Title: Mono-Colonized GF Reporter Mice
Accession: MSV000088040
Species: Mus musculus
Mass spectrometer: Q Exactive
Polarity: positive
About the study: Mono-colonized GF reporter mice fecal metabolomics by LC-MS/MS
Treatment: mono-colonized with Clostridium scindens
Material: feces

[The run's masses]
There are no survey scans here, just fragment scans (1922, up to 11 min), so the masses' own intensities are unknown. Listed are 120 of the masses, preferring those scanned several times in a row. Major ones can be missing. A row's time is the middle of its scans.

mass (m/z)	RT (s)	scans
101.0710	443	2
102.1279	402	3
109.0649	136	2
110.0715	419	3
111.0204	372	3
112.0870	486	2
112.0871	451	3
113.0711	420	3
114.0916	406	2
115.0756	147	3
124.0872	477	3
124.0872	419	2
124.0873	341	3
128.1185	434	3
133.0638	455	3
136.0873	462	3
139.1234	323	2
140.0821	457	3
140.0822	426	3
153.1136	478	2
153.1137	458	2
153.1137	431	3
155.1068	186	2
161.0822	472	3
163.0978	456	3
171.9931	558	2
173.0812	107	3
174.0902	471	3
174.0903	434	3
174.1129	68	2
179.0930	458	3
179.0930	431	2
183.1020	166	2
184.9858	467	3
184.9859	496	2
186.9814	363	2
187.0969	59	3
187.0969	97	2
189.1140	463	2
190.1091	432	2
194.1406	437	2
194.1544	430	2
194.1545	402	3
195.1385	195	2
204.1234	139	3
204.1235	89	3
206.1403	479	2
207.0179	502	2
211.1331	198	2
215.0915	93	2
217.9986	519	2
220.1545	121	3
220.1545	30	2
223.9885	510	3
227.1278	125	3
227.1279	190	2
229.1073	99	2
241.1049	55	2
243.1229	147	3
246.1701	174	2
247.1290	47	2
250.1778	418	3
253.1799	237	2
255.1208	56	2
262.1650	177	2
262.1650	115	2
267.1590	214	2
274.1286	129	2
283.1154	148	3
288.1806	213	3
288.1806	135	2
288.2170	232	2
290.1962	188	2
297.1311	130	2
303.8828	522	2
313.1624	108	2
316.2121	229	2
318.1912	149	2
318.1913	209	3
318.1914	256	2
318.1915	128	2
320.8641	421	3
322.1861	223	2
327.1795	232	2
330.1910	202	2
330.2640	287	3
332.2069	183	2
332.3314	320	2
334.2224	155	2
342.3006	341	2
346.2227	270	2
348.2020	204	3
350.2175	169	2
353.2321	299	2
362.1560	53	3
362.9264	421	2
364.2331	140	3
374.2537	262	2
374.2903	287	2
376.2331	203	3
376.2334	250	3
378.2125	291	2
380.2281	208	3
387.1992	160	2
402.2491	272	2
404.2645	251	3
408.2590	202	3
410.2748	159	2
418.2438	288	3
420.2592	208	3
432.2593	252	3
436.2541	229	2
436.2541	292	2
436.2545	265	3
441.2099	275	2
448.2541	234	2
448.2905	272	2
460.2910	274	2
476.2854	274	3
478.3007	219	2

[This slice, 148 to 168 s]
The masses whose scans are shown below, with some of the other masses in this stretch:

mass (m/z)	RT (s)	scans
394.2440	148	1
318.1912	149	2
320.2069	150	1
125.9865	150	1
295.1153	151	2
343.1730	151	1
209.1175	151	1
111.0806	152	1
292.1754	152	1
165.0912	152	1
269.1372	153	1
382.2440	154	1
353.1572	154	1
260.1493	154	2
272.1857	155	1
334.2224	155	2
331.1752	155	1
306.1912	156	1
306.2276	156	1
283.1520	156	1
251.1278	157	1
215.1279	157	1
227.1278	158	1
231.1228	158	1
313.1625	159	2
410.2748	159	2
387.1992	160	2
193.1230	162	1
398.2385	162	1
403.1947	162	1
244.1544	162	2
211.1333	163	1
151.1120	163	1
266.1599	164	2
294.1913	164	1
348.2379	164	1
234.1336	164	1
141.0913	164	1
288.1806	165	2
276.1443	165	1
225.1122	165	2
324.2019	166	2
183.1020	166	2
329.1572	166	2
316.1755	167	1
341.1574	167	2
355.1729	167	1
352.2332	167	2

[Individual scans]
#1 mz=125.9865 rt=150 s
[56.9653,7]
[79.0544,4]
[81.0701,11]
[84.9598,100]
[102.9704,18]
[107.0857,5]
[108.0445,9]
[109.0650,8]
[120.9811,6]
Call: Likely calcium adduct ion: CaC3H4NO2+. (p = 0.65)

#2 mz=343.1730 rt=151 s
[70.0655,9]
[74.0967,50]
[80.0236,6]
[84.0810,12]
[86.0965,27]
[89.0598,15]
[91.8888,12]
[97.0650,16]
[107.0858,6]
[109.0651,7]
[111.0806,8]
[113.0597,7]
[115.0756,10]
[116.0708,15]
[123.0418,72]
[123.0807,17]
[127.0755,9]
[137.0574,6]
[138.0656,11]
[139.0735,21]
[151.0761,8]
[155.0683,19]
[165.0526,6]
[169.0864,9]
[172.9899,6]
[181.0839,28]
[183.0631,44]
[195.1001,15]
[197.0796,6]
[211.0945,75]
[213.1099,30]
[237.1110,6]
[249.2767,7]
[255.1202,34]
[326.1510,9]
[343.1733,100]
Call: Fragments with one fitting formula: 151.0761 C9H11O2+, 127.0755 C7H11O2+, 116.0708 C5H10NO2+, 115.0756 C6H11O2+, 111.0806 C7H11O+, 109.0651 C7H9O+, 107.0858 C8H11+, 97.0650 C6H9O+, 89.0598 C4H9O2+, 86.0965 C5H12N+, 84.0810 C5H10N+, 74.0967 C4H12N+, 70.0655 C4H8N+. Commonly read as 89.0598 (polyethylene glycol unit), 86.0965 (leucine or isoleucine immonium), 84.0810 (lysine or pipecolate immonium), though other structures fit. No formula scored well. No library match.

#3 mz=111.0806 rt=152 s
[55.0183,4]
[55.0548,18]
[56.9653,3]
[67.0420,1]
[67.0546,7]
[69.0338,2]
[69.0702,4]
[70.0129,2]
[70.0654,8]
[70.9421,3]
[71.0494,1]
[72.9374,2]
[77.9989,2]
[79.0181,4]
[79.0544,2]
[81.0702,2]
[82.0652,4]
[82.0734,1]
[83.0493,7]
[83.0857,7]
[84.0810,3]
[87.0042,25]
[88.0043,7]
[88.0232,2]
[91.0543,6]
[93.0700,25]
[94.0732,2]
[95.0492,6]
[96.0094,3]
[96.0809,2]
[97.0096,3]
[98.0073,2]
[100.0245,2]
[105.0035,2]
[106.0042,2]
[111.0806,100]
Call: Losses from the precursor: H2O to 93.0700, CO to 83.0857, C2H4 to 83.0493, C2H2O to 69.0702. Fragments with one fitting formula: 95.0492 C6H7O+, 93.0700 C7H9+, 83.0857 C6H11+, 83.0493 C5H7O+, 82.0652 C5H8N+, 81.0702 C6H9+, 79.0544 C6H7+, 71.0494 C4H7O+, 70.0654 C4H8N+, 69.0702 C5H9+, 69.0338 C4H5O+, 67.0546 C5H7+, 55.0548 C4H7+, 55.0183 C3H3O+. Commonly read as 70.0654 (proline immonium), though other structures fit. No formula scored well. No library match.

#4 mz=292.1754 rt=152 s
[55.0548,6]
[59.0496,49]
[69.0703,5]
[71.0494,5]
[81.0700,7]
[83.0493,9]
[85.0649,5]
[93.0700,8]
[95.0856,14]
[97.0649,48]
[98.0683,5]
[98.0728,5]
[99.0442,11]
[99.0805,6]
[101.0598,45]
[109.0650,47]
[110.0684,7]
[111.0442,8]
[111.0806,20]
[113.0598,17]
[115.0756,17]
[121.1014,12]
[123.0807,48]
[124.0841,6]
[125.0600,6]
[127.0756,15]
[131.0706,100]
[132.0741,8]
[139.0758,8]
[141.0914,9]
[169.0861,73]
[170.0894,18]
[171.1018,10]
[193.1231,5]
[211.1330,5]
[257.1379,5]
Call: Ion C13H26NO6+, likely [M+NH4]+ of C13H22O6; structure open. (p = 0.80).
Annotated peaks:
- 55.0548: C4H7+
- 59.0496: C3H7O+
- 69.0703: C5H9+
- 71.0494: C4H7O+
- 81.0700: C6H9+
- 83.0493: C5H7O+
- 85.0649: C5H9O+
- 93.0700: C7H9+
- 95.0856: C7H11+ (loss of C6H15NO6)
- 97.0649: C6H9O+ (loss of C7H17NO5)
- 99.0442: C5H7O2+ (loss of C8H19NO4)
- 99.0805: C6H11O+ (loss of C7H15NO5)
- 101.0598: C5H9O2+ (loss of C8H17NO4)
- 109.0650: C7H9O+
- 111.0442: C6H7O2+
- 111.0806: C7H11O+ (loss of C6H15NO5)
- 113.0598: C6H9O2+ (loss of C7H17NO4)
- 115.0756: C6H11O2+ (loss of C7H15NO4)
- 125.0600: C7H9O2+
- 127.0756: C7H11O2+ (loss of C6H15NO4)
- 131.0706: C6H11O3+ (loss of C7H15NO3)
- 139.0758: C8H11O2+
- 141.0914: C8H13O2+ (loss of C5H13NO4)
- 171.1018: C9H15O3+ (loss of C4H11NO3)
- 193.1231: C12H17O2+
- 211.1330: C12H19O3+
- 257.1379: C13H21O5+ (loss of H2O + NH3)

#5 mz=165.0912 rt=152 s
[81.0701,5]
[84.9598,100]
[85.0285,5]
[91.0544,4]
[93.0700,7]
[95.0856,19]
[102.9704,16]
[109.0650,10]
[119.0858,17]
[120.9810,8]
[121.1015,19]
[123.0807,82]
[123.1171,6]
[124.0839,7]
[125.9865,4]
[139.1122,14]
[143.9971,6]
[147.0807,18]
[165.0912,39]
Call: The ion is C10H13O2+. (p = 0.96).
Annotated peaks:
- 81.0701: C6H9+ (loss of C4H4O2)
- 85.0285: C4H5O2+ (loss of C6H8)
- 91.0544: C7H7+ (loss of C3H6O2)
- 93.0700: C7H9+ (loss of C3H4O2)
- 95.0856: C7H11+ (loss of C3H2O2)
- 109.0650: C7H9O+ (loss of C3H4O)
- 119.0858: C9H11+ (loss of CH2O2)
- 147.0807: C10H11O+ (loss of H2O)
- 165.0912: C10H13O2+ precursor

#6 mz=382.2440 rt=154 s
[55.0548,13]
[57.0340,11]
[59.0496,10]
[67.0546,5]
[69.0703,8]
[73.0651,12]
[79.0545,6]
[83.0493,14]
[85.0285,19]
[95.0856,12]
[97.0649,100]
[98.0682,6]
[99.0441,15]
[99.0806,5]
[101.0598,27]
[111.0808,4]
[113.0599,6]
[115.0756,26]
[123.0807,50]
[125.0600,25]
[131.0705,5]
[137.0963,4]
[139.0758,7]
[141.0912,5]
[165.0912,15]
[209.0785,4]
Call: Ion C17H36NO8+, likely [M+NH4]+ of C17H32O8; structure open. (p = 0.80).
Annotated peaks:
- 55.0548: C4H7+
- 57.0340: C3H5O+
- 59.0496: C3H7O+
- 67.0546: C5H7+
- 69.0703: C5H9+
- 73.0651: C4H9O+
- 79.0545: C6H7+
- 83.0493: C5H7O+
- 85.0285: C4H5O2+
- 95.0856: C7H11+
- 97.0649: C6H9O+
- 99.0441: C5H7O2+
- 99.0806: C6H11O+
- 101.0598: C5H9O2+
- 111.0808: C7H11O+
- 113.0599: C6H9O2+
- 115.0756: C6H11O2+
- 125.0600: C7H9O2+
- 131.0705: C6H11O3+
- 137.0963: C9H13O+
- 139.0758: C8H11O2+
- 141.0912: C8H13O2+
- 165.0912: C10H13O2+

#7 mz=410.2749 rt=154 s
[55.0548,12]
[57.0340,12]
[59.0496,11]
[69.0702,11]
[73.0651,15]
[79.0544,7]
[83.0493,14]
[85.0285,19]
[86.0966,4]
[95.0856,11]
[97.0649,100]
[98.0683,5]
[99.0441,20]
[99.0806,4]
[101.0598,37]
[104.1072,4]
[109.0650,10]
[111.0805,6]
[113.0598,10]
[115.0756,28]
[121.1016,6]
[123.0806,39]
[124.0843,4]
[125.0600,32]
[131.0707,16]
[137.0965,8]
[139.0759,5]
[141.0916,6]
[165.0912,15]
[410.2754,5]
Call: Ion C19H40NO8+, likely [M+NH4]+ of C19H36O8; structure open. (p = 0.81).
Annotated peaks:
- 55.0548: C4H7+
- 57.0340: C3H5O+
- 59.0496: C3H7O+
- 69.0702: C5H9+
- 73.0651: C4H9O+
- 79.0544: C6H7+
- 83.0493: C5H7O+
- 85.0285: C4H5O2+
- 95.0856: C7H11+
- 97.0649: C6H9O+
- 99.0441: C5H7O2+
- 99.0806: C6H11O+
- 101.0598: C5H9O2+
- 109.0650: C7H9O+
- 111.0805: C7H11O+
- 113.0598: C6H9O2+
- 115.0756: C6H11O2+
- 125.0600: C7H9O2+
- 131.0707: C6H11O3+
- 137.0965: C9H13O+
- 139.0759: C8H11O2+
- 141.0916: C8H13O2+
- 165.0912: C10H13O2+
- 410.2754: C19H40NO8+ precursor

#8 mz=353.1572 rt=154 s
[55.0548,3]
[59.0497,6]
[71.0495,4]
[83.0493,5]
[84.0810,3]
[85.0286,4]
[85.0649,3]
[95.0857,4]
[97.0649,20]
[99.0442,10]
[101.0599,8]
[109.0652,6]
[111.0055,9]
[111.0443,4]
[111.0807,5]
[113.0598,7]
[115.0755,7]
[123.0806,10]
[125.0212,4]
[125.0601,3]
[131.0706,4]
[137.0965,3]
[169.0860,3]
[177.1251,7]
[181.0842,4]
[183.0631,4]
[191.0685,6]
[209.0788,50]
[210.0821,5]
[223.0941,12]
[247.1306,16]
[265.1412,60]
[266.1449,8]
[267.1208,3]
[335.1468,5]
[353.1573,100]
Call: Best ion formula, uncertain: C16H26NaO7+. (p = 0.56).
Annotated peaks:
- 55.0548: C4H7+
- 59.0497: C3H7O+
- 71.0495: C4H7O+
- 83.0493: C5H7O+
- 85.0286: C4H5O2+
- 85.0649: C5H9O+
- 95.0857: C7H11+
- 97.0649: C6H9O+
- 99.0442: C5H7O2+
- 101.0599: C5H9O2+
- 109.0652: C7H9O+
- 111.0055: C3H4NaO3+
- 111.0443: C6H7O2+
- 111.0807: C7H11O+
- 113.0598: C6H9O2+
- 115.0755: C6H11O2+
- 125.0212: C4H6NaO3+
- 125.0601: C7H9O2+
- 131.0706: C6H11O3+
- 137.0965: C9H13O+
- 169.0860: C9H13O3+ (loss of C7H13NaO4)
- 177.1251: C10H18NaO+ (loss of C6H8O6)
- 181.0842: C8H14NaO3+ (loss of C8H12O4)
- 183.0631: C7H12NaO4+ (loss of C9H14O3)
- 191.0685: C9H12NaO3+ (loss of C7H14O4)
- 209.0788: C9H14NaO4+ (loss of C7H12O3)
- 223.0941: C10H16NaO4+ (loss of C6H10O3)
- 247.1306: C13H20NaO3+ (loss of C3H6O4)
- 265.1412: C13H22NaO4+ (loss of C3H4O3)
- 267.1208: C12H20NaO5+ (loss of C4H6O2)
- 335.1468: C16H24NaO6+ (loss of H2O)
- 353.1573: C16H26NaO7+ precursor

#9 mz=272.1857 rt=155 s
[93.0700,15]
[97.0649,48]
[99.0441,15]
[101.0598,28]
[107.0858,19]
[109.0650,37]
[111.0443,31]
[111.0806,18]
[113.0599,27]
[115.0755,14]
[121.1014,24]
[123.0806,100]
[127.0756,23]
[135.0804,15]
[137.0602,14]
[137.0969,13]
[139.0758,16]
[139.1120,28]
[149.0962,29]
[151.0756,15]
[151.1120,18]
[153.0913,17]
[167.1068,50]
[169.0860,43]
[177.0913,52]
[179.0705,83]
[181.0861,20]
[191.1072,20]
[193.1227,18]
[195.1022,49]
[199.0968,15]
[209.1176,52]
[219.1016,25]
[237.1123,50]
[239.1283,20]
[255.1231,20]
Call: Ion C14H26NO4+, likely [M+NH4]+ of C14H22O4; structure open. A better scan would help confirm this. (p = 0.79).
Annotated peaks:
- 93.0700: C7H9+ (loss of C7H17NO4)
- 97.0649: C6H9O+ (loss of C8H17NO3)
- 99.0441: C5H7O2+ (loss of C9H19NO2)
- 101.0598: C5H9O2+ (loss of C9H17NO2)
- 107.0858: C8H11+ (loss of C6H15NO4)
- 109.0650: C7H9O+ (loss of C7H17NO3)
- 111.0443: C6H7O2+ (loss of C8H19NO2)
- 111.0806: C7H11O+ (loss of C7H15NO3)
- 113.0599: C6H9O2+ (loss of C8H17NO2)
- 115.0755: C6H11O2+ (loss of C8H15NO2)
- 127.0756: C7H11O2+ (loss of C7H15NO2)
- 135.0804: C9H11O+
- 137.0602: C8H9O2+
- 137.0969: C9H13O+ (loss of C5H13NO3)
- 139.0758: C8H11O2+ (loss of C6H15NO2)
- 139.1120: C9H15O+ (loss of C5H11NO3)
- 149.0962: C10H13O+
- 151.1120: C10H15O+ (loss of C4H11NO3)
- 153.0913: C9H13O2+ (loss of C5H13NO2)
- 167.1068: C10H15O2+ (loss of C4H11NO2)
- 169.0860: C9H13O3+ (loss of C5H13NO)
- 177.0913: C11H13O2+
- 191.1072: C12H15O2+
- 193.1227: C12H17O2+
- 195.1022: C11H15O3+
- 199.0968: C10H15O4+ (loss of C4H11N)
- 209.1176: C12H17O3+

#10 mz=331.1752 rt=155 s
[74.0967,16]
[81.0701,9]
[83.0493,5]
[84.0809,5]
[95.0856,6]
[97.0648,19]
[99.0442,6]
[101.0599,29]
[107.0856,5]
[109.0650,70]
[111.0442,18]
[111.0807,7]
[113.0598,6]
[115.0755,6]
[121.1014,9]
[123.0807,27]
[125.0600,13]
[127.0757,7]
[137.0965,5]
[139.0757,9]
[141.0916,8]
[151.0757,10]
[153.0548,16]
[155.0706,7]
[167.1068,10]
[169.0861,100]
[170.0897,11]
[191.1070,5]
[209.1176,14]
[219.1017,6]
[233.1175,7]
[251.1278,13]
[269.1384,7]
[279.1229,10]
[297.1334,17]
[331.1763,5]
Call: Best ion formula, uncertain: C16H27O7+. (p = 0.82).
Annotated peaks:
- 81.0701: C6H9+
- 83.0493: C5H7O+
- 95.0856: C7H11+
- 97.0648: C6H9O+
- 99.0442: C5H7O2+
- 101.0599: C5H9O2+
- 107.0856: C8H11+
- 109.0650: C7H9O+
- 111.0442: C6H7O2+
- 111.0807: C7H11O+
- 113.0598: C6H9O2+
- 115.0755: C6H11O2+
- 125.0600: C7H9O2+
- 127.0757: C7H11O2+
- 137.0965: C9H13O+ (loss of C7H14O6)
- 139.0757: C8H11O2+ (loss of C8H16O5)
- 141.0916: C8H13O2+ (loss of C8H14O5)
- 151.0757: C9H11O2+ (loss of C7H16O5)
- 153.0548: C8H9O3+ (loss of C8H18O4)
- 155.0706: C8H11O3+ (loss of C8H16O4)
- 167.1068: C10H15O2+ (loss of C6H12O5)
- 169.0861: C9H13O3+ (loss of C7H14O4)
- 209.1176: C12H17O3+ (loss of C4H10O4)
- 219.1017: C13H15O3+
- 233.1175: C14H17O3+
- 251.1278: C14H19O4+
- 269.1384: C14H21O5+ (loss of C2H6O2)
- 279.1229: C15H19O5+
- 297.1334: C15H21O6+
- 331.1763: C16H27O7+ precursor

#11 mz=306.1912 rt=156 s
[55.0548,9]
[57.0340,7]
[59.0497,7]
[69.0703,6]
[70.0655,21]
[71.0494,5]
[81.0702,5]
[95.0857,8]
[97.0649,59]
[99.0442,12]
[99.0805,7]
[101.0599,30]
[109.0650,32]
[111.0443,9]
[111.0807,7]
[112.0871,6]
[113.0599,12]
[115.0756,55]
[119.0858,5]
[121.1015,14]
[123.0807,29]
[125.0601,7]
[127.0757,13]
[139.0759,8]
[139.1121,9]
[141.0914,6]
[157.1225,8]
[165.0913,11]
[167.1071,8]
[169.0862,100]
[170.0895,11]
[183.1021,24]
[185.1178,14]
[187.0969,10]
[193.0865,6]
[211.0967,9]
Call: Best ion formula, uncertain: C14H28NO6+. A better scan would help confirm this. (p = 0.82).
Annotated peaks:
- 55.0548: C4H7+
- 57.0340: C3H5O+
- 59.0497: C3H7O+
- 69.0703: C5H9+
- 70.0655: C4H8N+
- 71.0494: C4H7O+
- 81.0702: C6H9+
- 95.0857: C7H11+
- 97.0649: C6H9O+
- 99.0442: C5H7O2+
- 99.0805: C6H11O+
- 101.0599: C5H9O2+
- 109.0650: C7H9O+
- 111.0443: C6H7O2+
- 111.0807: C7H11O+ (loss of C7H17NO5)
- 113.0599: C6H9O2+ (loss of C8H19NO4)
- 115.0756: C6H11O2+ (loss of C8H17NO4)
- 119.0858: C9H11+
- 125.0601: C7H9O2+
- 127.0757: C7H11O2+ (loss of C7H17NO4)
- 139.0759: C8H11O2+
- 139.1121: C9H15O+ (loss of C5H13NO5)
- 141.0914: C8H13O2+ (loss of C6H15NO4)
- 157.1225: C9H17O2+ (loss of C5H11NO4)
- 165.0913: C10H13O2+
- 167.1071: C10H15O2+
- 185.1178: C10H17O3+ (loss of C4H11NO3)
- 187.0969: C9H15O4+ (loss of C5H13NO2)
- 193.0865: C11H13O3+
- 211.0967: C11H15O4+

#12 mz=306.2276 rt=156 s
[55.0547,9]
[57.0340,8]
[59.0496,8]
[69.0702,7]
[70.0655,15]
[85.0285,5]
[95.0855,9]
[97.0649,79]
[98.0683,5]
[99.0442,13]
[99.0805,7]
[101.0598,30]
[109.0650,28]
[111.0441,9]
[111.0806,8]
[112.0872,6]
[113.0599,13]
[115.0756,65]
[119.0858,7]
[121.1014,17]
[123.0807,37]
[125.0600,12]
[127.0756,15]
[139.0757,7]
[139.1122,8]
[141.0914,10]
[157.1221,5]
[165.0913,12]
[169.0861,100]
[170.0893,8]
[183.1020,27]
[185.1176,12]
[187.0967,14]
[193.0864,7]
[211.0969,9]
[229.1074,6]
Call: Best ion formula, uncertain: C15H32NO5+. Another ion of the same compound would help confirm this. (p = 0.61).
Annotated peaks:
- 55.0547: C4H7+
- 57.0340: C3H5O+
- 59.0496: C3H7O+
- 69.0702: C5H9+
- 85.0285: C4H5O2+
- 95.0855: C7H11+
- 97.0649: C6H9O+
- 99.0442: C5H7O2+
- 99.0805: C6H11O+
- 101.0598: C5H9O2+
- 109.0650: C7H9O+
- 111.0441: C6H7O2+
- 111.0806: C7H11O+
- 113.0599: C6H9O2+
- 115.0756: C6H11O2+ (loss of C9H21NO3)
- 119.0858: C9H11+
- 125.0600: C7H9O2+
- 127.0756: C7H11O2+
- 139.0757: C8H11O2+
- 139.1122: C9H15O+
- 141.0914: C8H13O2+
- 157.1221: C9H17O2+ (loss of C6H15NO3)
- 165.0913: C10H13O2+

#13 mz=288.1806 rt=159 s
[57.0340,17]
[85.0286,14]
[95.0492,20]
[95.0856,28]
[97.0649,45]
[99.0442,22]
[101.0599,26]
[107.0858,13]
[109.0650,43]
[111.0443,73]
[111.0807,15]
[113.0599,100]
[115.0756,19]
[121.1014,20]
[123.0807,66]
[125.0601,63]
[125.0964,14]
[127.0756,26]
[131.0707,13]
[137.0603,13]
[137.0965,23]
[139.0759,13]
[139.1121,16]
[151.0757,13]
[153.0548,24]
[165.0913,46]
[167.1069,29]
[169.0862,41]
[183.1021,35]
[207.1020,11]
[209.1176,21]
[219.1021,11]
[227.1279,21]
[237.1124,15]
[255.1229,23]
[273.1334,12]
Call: Ion C14H26NO5+, likely [M+NH4]+ of C14H22O5; structure open. (p = 0.77).
Annotated peaks:
- 57.0340: C3H5O+
- 85.0286: C4H5O2+
- 95.0492: C6H7O+ (loss of C8H19NO4)
- 95.0856: C7H11+ (loss of C7H15NO5)
- 97.0649: C6H9O+ (loss of C8H17NO4)
- 99.0442: C5H7O2+ (loss of C9H19NO3)
- 101.0599: C5H9O2+ (loss of C9H17NO3)
- 107.0858: C8H11+ (loss of C6H15NO5)
- 109.0650: C7H9O+ (loss of C7H17NO4)
- 111.0443: C6H7O2+ (loss of C8H19NO3)
- 111.0807: C7H11O+ (loss of C7H15NO4)
- 113.0599: C6H9O2+ (loss of C8H17NO3)
- 115.0756: C6H11O2+ (loss of C8H15NO3)
- 125.0601: C7H9O2+ (loss of C7H17NO3)
- 125.0964: C8H13O+ (loss of C6H13NO4)
- 127.0756: C7H11O2+ (loss of C7H15NO3)
- 131.0707: C6H11O3+ (loss of C8H15NO2)
- 137.0603: C8H9O2+
- 137.0965: C9H13O+ (loss of C5H13NO4)
- 139.0759: C8H11O2+ (loss of C6H15NO3)
- 139.1121: C9H15O+ (loss of C5H11NO4)
- 151.0757: C9H11O2+
- 153.0548: C8H9O3+
- 167.1069: C10H15O2+ (loss of C4H11NO3)
- 169.0862: C9H13O3+ (loss of C5H13NO2)
- 183.1021: C10H15O3+ (loss of C4H11NO2)
- 207.1020: C12H15O3+
- 209.1176: C12H17O3+
- 227.1279: C12H19O4+ (loss of C2H7NO)

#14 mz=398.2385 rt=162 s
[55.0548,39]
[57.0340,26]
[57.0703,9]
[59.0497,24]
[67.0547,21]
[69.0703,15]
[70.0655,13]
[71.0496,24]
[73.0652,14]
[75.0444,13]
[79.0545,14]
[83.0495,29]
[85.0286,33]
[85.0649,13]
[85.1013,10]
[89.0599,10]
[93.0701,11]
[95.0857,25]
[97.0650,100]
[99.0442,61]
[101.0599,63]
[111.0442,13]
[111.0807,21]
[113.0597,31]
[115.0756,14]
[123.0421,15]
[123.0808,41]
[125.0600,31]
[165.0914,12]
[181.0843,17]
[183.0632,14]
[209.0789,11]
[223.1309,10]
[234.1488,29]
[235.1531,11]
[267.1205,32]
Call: Best ion formula, uncertain: C17H36NO9+. (p = 0.75).
Annotated peaks:
- 55.0548: C4H7+
- 57.0340: C3H5O+
- 57.0703: C4H9+
- 59.0497: C3H7O+
- 67.0547: C5H7+
- 69.0703: C5H9+
- 71.0496: C4H7O+
- 73.0652: C4H9O+
- 75.0444: C3H7O2+
- 79.0545: C6H7+
- 83.0495: C5H7O+
- 85.0286: C4H5O2+
- 85.0649: C5H9O+
- 85.1013: C6H13+
- 89.0599: C4H9O2+
- 93.0701: C7H9+
- 95.0857: C7H11+
- 97.0650: C6H9O+
- 99.0442: C5H7O2+
- 101.0599: C5H9O2+
- 111.0442: C6H7O2+
- 111.0807: C7H11O+
- 113.0597: C6H9O2+
- 115.0756: C6H11O2+
- 125.0600: C7H9O2+
- 165.0914: C10H13O2+
- 234.1488: C14H20NO2+

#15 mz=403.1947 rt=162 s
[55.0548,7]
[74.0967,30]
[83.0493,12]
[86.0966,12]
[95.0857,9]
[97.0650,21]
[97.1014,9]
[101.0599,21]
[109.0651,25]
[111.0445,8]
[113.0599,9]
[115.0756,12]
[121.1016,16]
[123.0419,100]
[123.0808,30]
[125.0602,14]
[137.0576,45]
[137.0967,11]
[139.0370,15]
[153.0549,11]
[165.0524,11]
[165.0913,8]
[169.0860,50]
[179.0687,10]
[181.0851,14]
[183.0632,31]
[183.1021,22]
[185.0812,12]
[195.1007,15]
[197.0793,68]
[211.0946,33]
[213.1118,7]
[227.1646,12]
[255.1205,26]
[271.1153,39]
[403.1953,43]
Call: Fragments with one fitting formula: 153.0549 C8H9O3+, 137.0967 C9H13O+, 125.0602 C7H9O2+, 115.0756 C6H11O2+, 113.0599 C6H9O2+, 111.0445 C6H7O2+, 109.0651 C7H9O+, 101.0599 C5H9O2+, 97.1014 C7H13+, 97.0650 C6H9O+, 95.0857 C7H11+, 86.0966 C5H12N+, 83.0493 C5H7O+, 74.0967 C4H12N+, 55.0548 C4H7+. No formula scored well. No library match.

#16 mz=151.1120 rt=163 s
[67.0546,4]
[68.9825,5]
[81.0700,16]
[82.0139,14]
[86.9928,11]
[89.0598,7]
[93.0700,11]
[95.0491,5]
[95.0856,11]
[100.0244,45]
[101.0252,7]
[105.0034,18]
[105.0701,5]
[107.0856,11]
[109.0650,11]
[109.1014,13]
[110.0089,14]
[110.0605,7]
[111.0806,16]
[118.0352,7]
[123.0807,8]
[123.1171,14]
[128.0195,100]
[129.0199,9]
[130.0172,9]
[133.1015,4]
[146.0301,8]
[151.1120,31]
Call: The ion is C10H15O+. Much of the strong signal is not assigned to this ion.

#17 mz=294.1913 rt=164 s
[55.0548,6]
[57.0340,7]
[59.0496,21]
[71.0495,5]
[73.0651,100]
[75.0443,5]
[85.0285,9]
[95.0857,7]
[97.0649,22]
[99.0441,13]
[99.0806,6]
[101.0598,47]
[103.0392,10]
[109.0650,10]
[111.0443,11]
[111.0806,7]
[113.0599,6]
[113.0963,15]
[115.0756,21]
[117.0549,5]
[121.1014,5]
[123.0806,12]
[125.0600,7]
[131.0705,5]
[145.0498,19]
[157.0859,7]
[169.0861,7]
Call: Ion C13H28NO6+, likely [M+NH4]+ of C13H24O6; structure open. (p = 0.83).
Annotated peaks:
- 55.0548: C4H7+
- 57.0340: C3H5O+
- 59.0496: C3H7O+
- 71.0495: C4H7O+
- 73.0651: C4H9O+
- 75.0443: C3H7O2+
- 85.0285: C4H5O2+
- 95.0857: C7H11+
- 97.0649: C6H9O+
- 99.0441: C5H7O2+
- 99.0806: C6H11O+ (loss of C7H17NO5)
- 101.0598: C5H9O2+ (loss of C8H19NO4)
- 103.0392: C4H7O3+ (loss of C9H21NO3)
- 109.0650: C7H9O+
- 111.0443: C6H7O2+
- 111.0806: C7H11O+
- 113.0599: C6H9O2+
- 113.0963: C7H13O+ (loss of C6H15NO5)
- 115.0756: C6H11O2+ (loss of C7H17NO4)
- 117.0549: C5H9O3+ (loss of C8H19NO3)
- 125.0600: C7H9O2+
- 131.0705: C6H11O3+ (loss of C7H17NO3)
- 145.0498: C6H9O4+
- 157.0859: C8H13O3+

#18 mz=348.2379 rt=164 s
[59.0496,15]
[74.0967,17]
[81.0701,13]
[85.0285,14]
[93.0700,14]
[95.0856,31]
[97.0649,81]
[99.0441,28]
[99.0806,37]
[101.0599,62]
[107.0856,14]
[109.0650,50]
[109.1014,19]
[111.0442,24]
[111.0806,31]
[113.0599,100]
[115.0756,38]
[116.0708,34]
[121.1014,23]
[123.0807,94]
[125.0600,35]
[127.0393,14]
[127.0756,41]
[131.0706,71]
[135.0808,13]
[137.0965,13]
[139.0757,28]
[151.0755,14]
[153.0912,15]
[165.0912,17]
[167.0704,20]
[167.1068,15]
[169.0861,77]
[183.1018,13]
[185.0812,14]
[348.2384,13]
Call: Best ion formula, uncertain: C17H34NO6+. (p = 0.80).
Annotated peaks:
- 59.0496: C3H7O+
- 81.0701: C6H9+
- 85.0285: C4H5O2+
- 93.0700: C7H9+
- 95.0856: C7H11+
- 97.0649: C6H9O+
- 99.0441: C5H7O2+
- 99.0806: C6H11O+
- 101.0599: C5H9O2+
- 107.0856: C8H11+
- 109.0650: C7H9O+
- 109.1014: C8H13+
- 111.0442: C6H7O2+
- 111.0806: C7H11O+
- 113.0599: C6H9O2+
- 115.0756: C6H11O2+
- 125.0600: C7H9O2+
- 127.0393: C6H7O3+
- 127.0756: C7H11O2+
- 131.0706: C6H11O3+
- 135.0808: C9H11O+
- 137.0965: C9H13O+
- 139.0757: C8H11O2+
- 151.0755: C9H11O2+
- 153.0912: C9H13O2+
- 165.0912: C10H13O2+
- 167.0704: C9H11O3+
- 167.1068: C10H15O2+
- 169.0861: C9H13O3+
- 183.1018: C10H15O3+
- 185.0812: C9H13O4+
- 348.2384: C17H34NO6+ precursor

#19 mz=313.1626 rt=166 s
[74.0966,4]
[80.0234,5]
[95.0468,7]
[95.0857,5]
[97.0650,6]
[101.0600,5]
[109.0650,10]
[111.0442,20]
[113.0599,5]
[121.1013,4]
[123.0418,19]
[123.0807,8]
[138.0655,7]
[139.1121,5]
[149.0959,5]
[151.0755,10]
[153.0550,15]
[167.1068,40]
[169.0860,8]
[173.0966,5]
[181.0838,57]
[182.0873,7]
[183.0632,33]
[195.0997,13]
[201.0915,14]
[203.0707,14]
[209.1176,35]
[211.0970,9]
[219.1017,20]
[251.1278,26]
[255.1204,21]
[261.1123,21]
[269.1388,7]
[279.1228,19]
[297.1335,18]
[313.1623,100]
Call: Best ion formula, uncertain: C14H26NaO6+. (p = 0.61).
Annotated peaks:
- 95.0468: C4H8NaO+
- 95.0857: C7H11+
- 97.0650: C6H9O+
- 101.0600: C5H9O2+
- 109.0650: C7H9O+
- 111.0442: C6H7O2+
- 113.0599: C6H9O2+
- 123.0418: C5H8NaO2+ (loss of C9H18O4)
- 139.1121: C9H15O+ (loss of C5H11NaO5)
- 149.0959: C10H13O+
- 151.0755: C9H11O2+
- 153.0550: C8H9O3+
- 167.1068: C10H15O2+
- 169.0860: C9H13O3+
- 173.0966: C12H13O+
- 181.0838: C8H14NaO3+ (loss of C6H12O3)
- 183.0632: C7H12NaO4+ (loss of C7H14O2)
- 195.0997: C9H16NaO3+ (loss of C5H10O3)
- 209.1176: C12H17O3+
- 211.0970: C11H15O4+
- 255.1204: C11H20NaO5+ (loss of C3H6O)
- 313.1623: C14H26NaO6+ precursor

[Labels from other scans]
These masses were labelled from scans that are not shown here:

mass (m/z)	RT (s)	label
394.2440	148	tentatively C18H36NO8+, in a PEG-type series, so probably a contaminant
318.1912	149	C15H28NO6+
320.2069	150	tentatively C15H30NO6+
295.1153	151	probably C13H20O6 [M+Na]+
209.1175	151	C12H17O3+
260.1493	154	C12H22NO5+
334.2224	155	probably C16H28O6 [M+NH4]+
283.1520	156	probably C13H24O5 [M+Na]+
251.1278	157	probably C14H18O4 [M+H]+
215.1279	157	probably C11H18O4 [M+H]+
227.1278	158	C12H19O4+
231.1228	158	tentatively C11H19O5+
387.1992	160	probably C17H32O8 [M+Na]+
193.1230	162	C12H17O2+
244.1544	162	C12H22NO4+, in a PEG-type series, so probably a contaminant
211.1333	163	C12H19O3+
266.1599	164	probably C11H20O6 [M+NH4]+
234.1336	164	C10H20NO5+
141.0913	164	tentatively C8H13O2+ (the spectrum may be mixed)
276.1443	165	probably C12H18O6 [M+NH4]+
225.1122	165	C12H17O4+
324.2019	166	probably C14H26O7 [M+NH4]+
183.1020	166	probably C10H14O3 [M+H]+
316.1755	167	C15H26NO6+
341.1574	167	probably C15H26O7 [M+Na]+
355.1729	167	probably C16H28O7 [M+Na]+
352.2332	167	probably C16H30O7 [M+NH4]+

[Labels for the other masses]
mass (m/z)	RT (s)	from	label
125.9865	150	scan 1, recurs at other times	probably a calcium adduct ion (perhaps background, or a peak's tail)
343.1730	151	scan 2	no label
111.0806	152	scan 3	no label
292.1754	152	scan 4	probably C13H22O6 [M+NH4]+
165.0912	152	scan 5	C10H13O2+
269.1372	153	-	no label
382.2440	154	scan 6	probably C17H32O8 [M+NH4]+
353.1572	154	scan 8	tentatively C16H26NaO7+
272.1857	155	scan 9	probably C14H22O4 [M+NH4]+
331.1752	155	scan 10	tentatively C16H27O7+
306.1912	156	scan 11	tentatively C14H28NO6+, in a PEG-type series, so probably a contaminant
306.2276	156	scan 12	tentatively C15H32NO5+
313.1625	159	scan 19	tentatively C14H26NaO6+
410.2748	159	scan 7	probably C19H36O8 [M+NH4]+
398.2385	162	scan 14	tentatively C17H36NO9+
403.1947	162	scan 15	no label
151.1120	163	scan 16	probably C10H15O+ (the spectrum may be mixed)
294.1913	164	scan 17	probably C13H24O6 [M+NH4]+
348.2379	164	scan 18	tentatively C17H34NO6+
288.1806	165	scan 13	probably C14H22O5 [M+NH4]+, in a PEG-type series, so probably a contaminant
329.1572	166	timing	probably [M+Na]+ of the molecule that gives 324.2019 (C14H26O7)

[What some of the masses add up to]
- At 166 s, 2 masses probably come from one molecule, C14H26O7: 324.2019 [M+NH4]+ and 329.1572 [M+Na]+.